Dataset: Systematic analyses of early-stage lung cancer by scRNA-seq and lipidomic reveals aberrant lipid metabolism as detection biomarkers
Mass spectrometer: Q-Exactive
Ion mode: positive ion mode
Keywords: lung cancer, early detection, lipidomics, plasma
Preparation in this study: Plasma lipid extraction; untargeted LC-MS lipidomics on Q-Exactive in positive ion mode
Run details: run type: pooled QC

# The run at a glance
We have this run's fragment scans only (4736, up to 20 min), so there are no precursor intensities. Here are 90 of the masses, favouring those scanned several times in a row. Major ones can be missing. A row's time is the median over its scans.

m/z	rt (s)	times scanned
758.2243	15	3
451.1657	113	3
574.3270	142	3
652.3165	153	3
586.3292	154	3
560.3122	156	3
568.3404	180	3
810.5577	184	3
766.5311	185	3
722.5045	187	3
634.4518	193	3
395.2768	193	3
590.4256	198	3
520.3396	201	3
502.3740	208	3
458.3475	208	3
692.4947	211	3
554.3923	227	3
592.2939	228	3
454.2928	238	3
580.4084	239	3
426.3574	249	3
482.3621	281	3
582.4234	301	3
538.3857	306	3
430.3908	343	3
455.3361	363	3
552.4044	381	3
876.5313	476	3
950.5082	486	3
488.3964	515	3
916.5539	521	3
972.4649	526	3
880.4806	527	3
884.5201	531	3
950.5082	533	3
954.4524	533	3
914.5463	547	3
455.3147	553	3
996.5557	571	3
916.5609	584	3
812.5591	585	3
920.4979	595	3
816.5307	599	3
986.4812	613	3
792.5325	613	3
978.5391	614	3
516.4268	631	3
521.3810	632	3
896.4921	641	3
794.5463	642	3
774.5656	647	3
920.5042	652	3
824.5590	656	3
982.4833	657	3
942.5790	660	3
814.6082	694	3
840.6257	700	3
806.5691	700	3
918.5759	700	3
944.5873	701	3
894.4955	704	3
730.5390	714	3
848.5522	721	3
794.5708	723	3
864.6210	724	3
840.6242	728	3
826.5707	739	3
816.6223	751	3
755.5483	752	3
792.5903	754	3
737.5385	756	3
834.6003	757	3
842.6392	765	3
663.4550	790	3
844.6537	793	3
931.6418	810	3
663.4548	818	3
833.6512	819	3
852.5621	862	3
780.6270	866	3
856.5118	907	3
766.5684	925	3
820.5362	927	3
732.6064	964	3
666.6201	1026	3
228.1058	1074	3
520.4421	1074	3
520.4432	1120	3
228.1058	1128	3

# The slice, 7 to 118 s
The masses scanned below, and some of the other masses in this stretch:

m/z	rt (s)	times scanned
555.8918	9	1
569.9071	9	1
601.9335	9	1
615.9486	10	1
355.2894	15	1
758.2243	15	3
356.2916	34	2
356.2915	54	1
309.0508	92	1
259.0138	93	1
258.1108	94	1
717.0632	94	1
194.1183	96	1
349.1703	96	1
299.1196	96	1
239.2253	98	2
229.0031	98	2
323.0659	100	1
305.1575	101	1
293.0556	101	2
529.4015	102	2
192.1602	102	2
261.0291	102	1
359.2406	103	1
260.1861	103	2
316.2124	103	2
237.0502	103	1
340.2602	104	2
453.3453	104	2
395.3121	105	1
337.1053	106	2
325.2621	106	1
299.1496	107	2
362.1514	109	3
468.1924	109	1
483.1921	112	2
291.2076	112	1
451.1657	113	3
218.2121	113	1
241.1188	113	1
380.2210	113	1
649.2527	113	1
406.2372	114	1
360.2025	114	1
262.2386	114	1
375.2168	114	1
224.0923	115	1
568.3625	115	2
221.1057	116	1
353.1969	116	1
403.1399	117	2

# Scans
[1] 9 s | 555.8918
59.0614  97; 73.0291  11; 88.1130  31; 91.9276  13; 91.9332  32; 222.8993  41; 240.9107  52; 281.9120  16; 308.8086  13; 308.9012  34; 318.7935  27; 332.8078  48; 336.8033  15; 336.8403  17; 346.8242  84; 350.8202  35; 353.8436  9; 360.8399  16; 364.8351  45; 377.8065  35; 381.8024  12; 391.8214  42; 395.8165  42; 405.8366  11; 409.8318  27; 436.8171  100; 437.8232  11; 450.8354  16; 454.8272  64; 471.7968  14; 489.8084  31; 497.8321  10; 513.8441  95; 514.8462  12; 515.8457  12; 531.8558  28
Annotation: Likely inorganic or metal-containing ion.

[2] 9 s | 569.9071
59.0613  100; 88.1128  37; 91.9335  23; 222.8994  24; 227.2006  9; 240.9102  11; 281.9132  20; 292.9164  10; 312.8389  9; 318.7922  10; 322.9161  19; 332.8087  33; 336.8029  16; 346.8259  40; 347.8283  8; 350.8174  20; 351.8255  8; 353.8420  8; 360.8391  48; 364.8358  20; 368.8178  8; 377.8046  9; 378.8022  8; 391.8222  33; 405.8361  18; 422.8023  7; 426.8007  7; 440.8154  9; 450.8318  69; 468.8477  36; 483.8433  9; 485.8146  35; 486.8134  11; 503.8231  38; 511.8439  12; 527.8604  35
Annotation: Precursor loses C3H6 to 527.8604. Small ions: 88.1128 C5H14N+, 59.0613 C2H7N2+.

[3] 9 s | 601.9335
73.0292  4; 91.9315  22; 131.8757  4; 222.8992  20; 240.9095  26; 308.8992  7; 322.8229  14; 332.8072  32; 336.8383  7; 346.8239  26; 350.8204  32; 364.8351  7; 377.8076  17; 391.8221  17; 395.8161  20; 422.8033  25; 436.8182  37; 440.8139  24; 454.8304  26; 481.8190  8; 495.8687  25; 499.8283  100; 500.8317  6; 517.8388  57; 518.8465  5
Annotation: Likely inorganic or metal-containing ion.

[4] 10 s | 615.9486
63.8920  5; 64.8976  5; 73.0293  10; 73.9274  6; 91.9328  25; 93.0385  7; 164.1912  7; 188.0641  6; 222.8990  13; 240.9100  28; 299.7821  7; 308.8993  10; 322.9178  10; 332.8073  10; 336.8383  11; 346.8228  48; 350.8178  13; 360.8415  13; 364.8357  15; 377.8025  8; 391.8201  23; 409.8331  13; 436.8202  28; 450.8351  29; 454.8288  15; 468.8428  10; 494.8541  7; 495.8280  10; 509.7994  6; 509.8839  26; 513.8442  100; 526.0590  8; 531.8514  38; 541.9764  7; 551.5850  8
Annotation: Likely inorganic or metal-containing ion.

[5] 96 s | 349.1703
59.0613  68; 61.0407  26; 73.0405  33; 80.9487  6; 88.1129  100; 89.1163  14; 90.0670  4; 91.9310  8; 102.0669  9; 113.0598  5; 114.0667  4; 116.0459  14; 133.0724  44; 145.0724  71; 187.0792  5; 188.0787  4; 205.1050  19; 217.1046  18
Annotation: Likely formula C9H20N10O5 ([M+H]+, ion C9H21N10O5+). A better scan would help confirm this.
Peaks:
  217.1046: C6H13N6O3+
  188.0787: C5H10N5O3+
  145.0724: C4H9N4O2+
  116.0459: C3H6N3O2+
  114.0667: C4H8N3O+
  102.0669: C3H8N3O+
  73.0405: C2H5N2O+
  59.0613: C2H7N2+

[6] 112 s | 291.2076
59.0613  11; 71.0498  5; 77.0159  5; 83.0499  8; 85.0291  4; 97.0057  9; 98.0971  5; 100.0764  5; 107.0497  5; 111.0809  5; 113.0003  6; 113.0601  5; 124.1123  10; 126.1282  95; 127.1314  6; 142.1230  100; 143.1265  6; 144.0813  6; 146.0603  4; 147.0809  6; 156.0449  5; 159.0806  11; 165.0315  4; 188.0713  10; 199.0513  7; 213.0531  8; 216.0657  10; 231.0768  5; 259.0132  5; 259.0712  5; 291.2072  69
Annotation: Likely formula C17H26N2O2 ([M+H]+, ion C17H27N2O2+).
Peaks:
  291.2072: precursor
  159.0806: C11H11O+
  156.0449: C10H6NO+
  147.0809: C10H11O+
  146.0603: C9H8NO+
  144.0813: C10H10N+
  142.1230: C8H16NO+
  126.1282: C8H16N+
  124.1123: C8H14N+
  113.0601: C6H9O2+
  111.0809: C7H11O+
  107.0497: C7H7O+
  100.0764: C5H10NO+
  98.0971: C6H12N+
  85.0291: C4H5O2+
  83.0499: C5H7O+
  71.0498: C4H7O+
  59.0613: C2H7N2+

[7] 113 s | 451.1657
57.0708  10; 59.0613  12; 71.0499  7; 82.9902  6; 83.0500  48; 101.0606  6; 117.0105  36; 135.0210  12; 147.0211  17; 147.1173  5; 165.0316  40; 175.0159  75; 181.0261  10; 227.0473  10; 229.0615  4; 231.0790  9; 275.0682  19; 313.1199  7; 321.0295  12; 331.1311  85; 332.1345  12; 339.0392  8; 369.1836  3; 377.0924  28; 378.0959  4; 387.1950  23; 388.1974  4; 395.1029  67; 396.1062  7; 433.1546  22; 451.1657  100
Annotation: Tentative composition C19H33O8P2+.
Peaks:
  451.1657: precursor
  433.1546: C19H31O7P2+
  395.1029: C15H25O8P2+
  377.0924: C15H23O7P2+
  369.1836: C19H30O5P+
  339.0392: C11H17O8P2+
  321.0295: C11H15O7P2+
  313.1199: C15H22O5P+
  231.0790: C10H16O4P+
  227.0473: C10H12O4P+
  181.0261: C5H10O5P+
  175.0159: C6H8O4P+
  165.0316: C5H10O4P+
  147.1173: C11H15+
  147.0211: C5H8O3P+
  135.0210: C4H8O3P+
  101.0606: C5H9O2+
  83.0500: C5H7O+
  82.9902: H4O3P+
  71.0499: C4H7O+
  57.0708: C4H9+

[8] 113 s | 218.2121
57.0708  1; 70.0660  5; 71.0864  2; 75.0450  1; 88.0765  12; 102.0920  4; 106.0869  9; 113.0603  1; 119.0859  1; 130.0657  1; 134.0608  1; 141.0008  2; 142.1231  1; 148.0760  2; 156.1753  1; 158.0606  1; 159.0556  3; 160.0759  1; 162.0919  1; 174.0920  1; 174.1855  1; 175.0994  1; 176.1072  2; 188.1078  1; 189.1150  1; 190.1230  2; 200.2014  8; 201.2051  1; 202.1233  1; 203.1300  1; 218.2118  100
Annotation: Likely formula C12H27NO2 ([M+H]+, ion C12H28NO2+). Class: Organonitrogen compounds.
Peaks:
  218.2118: precursor
  200.2014: C12H26NO+
  174.1855: C10H24NO+
  156.1753: C10H22N+
  106.0869: C4H12NO2+
  102.0920: C5H12NO+
  88.0765: C4H10NO+
  75.0450: C3H7O2+
  71.0864: C5H11+
  70.0660: C4H8N+
  57.0708: C4H9+
Possible structures for C12H27NO2 [M+H]+ (probability):
  2-[2-hydroxyethyl(octyl)amino]ethanol, CCCCCCCCN(CCO)CCO, p=0.44
  none of these, p=0.56

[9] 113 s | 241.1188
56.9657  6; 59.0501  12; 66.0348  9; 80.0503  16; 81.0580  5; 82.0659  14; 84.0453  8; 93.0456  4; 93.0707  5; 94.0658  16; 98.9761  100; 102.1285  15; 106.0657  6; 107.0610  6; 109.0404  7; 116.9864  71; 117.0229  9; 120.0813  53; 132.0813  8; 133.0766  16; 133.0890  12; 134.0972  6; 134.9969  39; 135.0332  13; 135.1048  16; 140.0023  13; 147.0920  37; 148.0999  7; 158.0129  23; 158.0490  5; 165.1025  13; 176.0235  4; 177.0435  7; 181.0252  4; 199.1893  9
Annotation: Likely calcium adduct ion: CaC5H21N4O4+.

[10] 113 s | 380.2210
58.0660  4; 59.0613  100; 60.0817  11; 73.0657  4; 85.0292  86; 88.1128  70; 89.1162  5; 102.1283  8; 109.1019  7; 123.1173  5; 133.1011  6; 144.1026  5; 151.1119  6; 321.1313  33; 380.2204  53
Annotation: Small ions: 109.1019 C8H13+, 102.1283 C6H16N+, 88.1128 C5H14N+, 85.0292 C4H5O2+, 60.0817 C3H10N+, 59.0613 C2H7N2+. Often a marker: 85.0292 (the acylcarnitine marker); isomers are possible.

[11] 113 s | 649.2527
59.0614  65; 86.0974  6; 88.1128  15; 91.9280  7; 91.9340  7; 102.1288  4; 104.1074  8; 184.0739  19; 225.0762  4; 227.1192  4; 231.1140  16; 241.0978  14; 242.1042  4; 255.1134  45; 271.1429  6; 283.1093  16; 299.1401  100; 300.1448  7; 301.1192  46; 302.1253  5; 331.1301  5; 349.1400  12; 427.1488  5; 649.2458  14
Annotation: Small ions: 104.1074 C5H14NO+, 88.1128 C5H14N+, 86.0974 C5H12N+, 59.0614 C2H7N2+.

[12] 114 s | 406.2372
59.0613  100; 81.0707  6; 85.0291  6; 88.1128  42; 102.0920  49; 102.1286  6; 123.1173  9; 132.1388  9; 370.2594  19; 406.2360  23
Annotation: Small ions: 132.1388 C7H18NO+, 123.1173 C9H15+, 102.1286 C6H16N+, 88.1128 C5H14N+, 85.0291 C4H5O2+, 81.0707 C6H9+, 59.0613 C2H7N2+.

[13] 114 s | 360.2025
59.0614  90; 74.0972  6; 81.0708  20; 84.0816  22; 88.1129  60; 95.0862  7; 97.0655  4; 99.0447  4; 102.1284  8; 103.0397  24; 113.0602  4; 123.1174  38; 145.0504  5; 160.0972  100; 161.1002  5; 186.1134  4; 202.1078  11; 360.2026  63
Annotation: Tentative composition C17H30NO7+. This spectrum alone may not be enough to confirm it.
Peaks:
  360.2026: precursor
  202.1078: C9H16NO4+
  186.1134: C9H16NO3+
  160.0972: C7H14NO3+
  145.0504: C6H9O4+
  123.1174: C9H15+
  113.0602: C6H9O2+
  103.0397: C4H7O3+
  99.0447: C5H7O2+
  97.0655: C6H9O+
  95.0862: C7H11+
  81.0708: C6H9+

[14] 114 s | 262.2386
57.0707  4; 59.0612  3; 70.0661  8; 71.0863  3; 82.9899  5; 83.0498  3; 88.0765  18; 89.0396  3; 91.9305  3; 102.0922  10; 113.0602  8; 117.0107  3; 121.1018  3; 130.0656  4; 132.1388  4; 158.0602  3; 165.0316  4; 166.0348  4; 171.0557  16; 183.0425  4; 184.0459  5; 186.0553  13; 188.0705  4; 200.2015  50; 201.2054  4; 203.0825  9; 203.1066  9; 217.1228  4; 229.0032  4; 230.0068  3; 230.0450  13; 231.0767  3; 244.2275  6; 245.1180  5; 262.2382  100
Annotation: [M+H]+ of C14H31NO3; best candidate, uncertain: 2-[2-(2-hydroxyethoxy)ethyl-octylamino]ethanol, CCCCCCCCN(CCO)CCOCCO.
Peaks:
  262.2382: precursor
  244.2275: C14H30NO2+
  200.2015: C12H26NO+
  132.1388: C7H18NO+
  121.1018: C9H13+
  113.0602: C6H9O2+
  102.0922: C5H12NO+
  88.0765: C4H10NO+
  83.0498: C5H7O+
  71.0863: C5H11+
  70.0661: C4H8N+
  57.0707: C4H9+
Possible structures for C14H31NO3 [M+H]+ (probability):
  2-[2-(2-hydroxyethoxy)ethyl-octylamino]ethanol, CCCCCCCCN(CCO)CCOCCO, p=0.69
  none of these, p=0.31

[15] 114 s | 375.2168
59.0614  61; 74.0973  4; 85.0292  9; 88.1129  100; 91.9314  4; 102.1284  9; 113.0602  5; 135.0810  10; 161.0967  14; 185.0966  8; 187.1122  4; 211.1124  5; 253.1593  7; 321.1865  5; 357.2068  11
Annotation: Composition C22H31O5+; not identified further. Much of the strong signal is not assigned to this ion.

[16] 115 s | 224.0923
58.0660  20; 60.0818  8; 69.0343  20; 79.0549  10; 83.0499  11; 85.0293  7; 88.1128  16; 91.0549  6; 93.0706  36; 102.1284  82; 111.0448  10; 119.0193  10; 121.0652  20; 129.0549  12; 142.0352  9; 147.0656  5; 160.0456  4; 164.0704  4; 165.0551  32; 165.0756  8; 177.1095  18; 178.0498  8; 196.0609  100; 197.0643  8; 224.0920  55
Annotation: Tentative composition C11H14NO4+.
Peaks:
  224.0920: precursor
  196.0609: C9H10NO4+
  178.0498: C9H8NO3+
  165.0551: C9H9O3+
  164.0704: C9H10NO2+
  147.0656: C6H11O4+
  129.0549: C6H9O3+
  121.0652: C8H9O+
  111.0448: C6H7O2+
  93.0706: C7H9+
  91.0549: C7H7+
  85.0293: C4H5O2+
  83.0499: C5H7O+
  79.0549: C6H7+
  69.0343: C4H5O+
  60.0818: C3H10N+
  58.0660: C3H8N+

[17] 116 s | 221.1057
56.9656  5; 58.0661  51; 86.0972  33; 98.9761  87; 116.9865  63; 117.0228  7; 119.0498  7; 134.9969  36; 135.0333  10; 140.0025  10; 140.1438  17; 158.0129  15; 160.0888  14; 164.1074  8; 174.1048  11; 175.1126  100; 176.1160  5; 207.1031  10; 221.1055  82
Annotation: Small ions: 140.1438 C9H18N+, 86.0972 C5H12N+, 58.0661 C3H8N+. Often a marker: 86.0972 (leucine or isoleucine immonium); isomers are possible.

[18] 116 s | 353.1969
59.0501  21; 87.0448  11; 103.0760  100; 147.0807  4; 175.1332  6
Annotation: Candidate ion formulas, none certain: C19H29O6+, score 0.81; C20H25N4O2+, score 0.14. If right, neutral C19H28O6, [M+H]+. Under C19H29O6+: peaks explained: 175.1332 C9H19O3+, 147.0807 C10H11O+, 103.0760 C5H11O2+, 87.0448 C4H7O2+, 59.0501 C3H7O+.

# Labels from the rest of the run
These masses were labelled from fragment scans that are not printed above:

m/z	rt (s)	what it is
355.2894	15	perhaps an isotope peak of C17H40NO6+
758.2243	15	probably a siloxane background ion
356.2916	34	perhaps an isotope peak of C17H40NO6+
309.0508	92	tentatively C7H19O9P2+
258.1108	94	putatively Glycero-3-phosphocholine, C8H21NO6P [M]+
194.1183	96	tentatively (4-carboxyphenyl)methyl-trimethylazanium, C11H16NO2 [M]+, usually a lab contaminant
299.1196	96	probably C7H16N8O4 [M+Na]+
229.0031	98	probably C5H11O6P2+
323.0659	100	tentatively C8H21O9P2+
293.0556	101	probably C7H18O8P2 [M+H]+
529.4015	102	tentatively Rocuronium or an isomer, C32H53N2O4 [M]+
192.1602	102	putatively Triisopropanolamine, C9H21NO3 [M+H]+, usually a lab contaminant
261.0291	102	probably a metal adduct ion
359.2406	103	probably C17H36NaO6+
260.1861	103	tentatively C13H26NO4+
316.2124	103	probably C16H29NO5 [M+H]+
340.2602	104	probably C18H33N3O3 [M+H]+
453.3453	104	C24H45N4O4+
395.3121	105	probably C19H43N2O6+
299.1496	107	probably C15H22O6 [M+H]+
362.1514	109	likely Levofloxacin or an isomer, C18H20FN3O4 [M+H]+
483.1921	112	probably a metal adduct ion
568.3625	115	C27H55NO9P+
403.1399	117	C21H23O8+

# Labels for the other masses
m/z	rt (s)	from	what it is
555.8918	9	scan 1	probably an inorganic or metal-containing ion
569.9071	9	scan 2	not assigned
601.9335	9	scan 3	probably an inorganic or metal-containing ion
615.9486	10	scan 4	probably an inorganic or metal-containing ion
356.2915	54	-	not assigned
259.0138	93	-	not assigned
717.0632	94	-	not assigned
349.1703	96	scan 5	probably C9H20N10O5 [M+H]+
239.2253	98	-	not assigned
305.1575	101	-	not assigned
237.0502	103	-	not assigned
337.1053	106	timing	probably [M+K]+ of the molecule that gives 299.1496 (C15H22O6)
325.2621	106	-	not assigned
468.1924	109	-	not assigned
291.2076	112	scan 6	probably C17H26N2O2 [M+H]+
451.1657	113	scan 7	tentatively C19H33O8P2+
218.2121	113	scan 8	probably C12H27NO2 [M+H]+
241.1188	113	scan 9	probably a calcium adduct ion
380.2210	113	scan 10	not assigned
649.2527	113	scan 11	not assigned
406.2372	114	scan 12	not assigned
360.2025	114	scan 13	tentatively C17H30NO7+
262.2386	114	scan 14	tentatively 2-[2-(2-hydroxyethoxy)ethyl-octylamino]ethanol, C14H31NO3 [M+H]+, usually a lab contaminant
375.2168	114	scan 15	probably C22H31O5+ (the spectrum may be mixed)
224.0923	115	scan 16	tentatively C11H14NO4+
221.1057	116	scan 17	not assigned
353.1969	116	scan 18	not assigned

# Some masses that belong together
- At 107 s, 2 masses probably come from one molecule, C15H22O6: 299.1496 [M+H]+ and 337.1053 [M+K]+.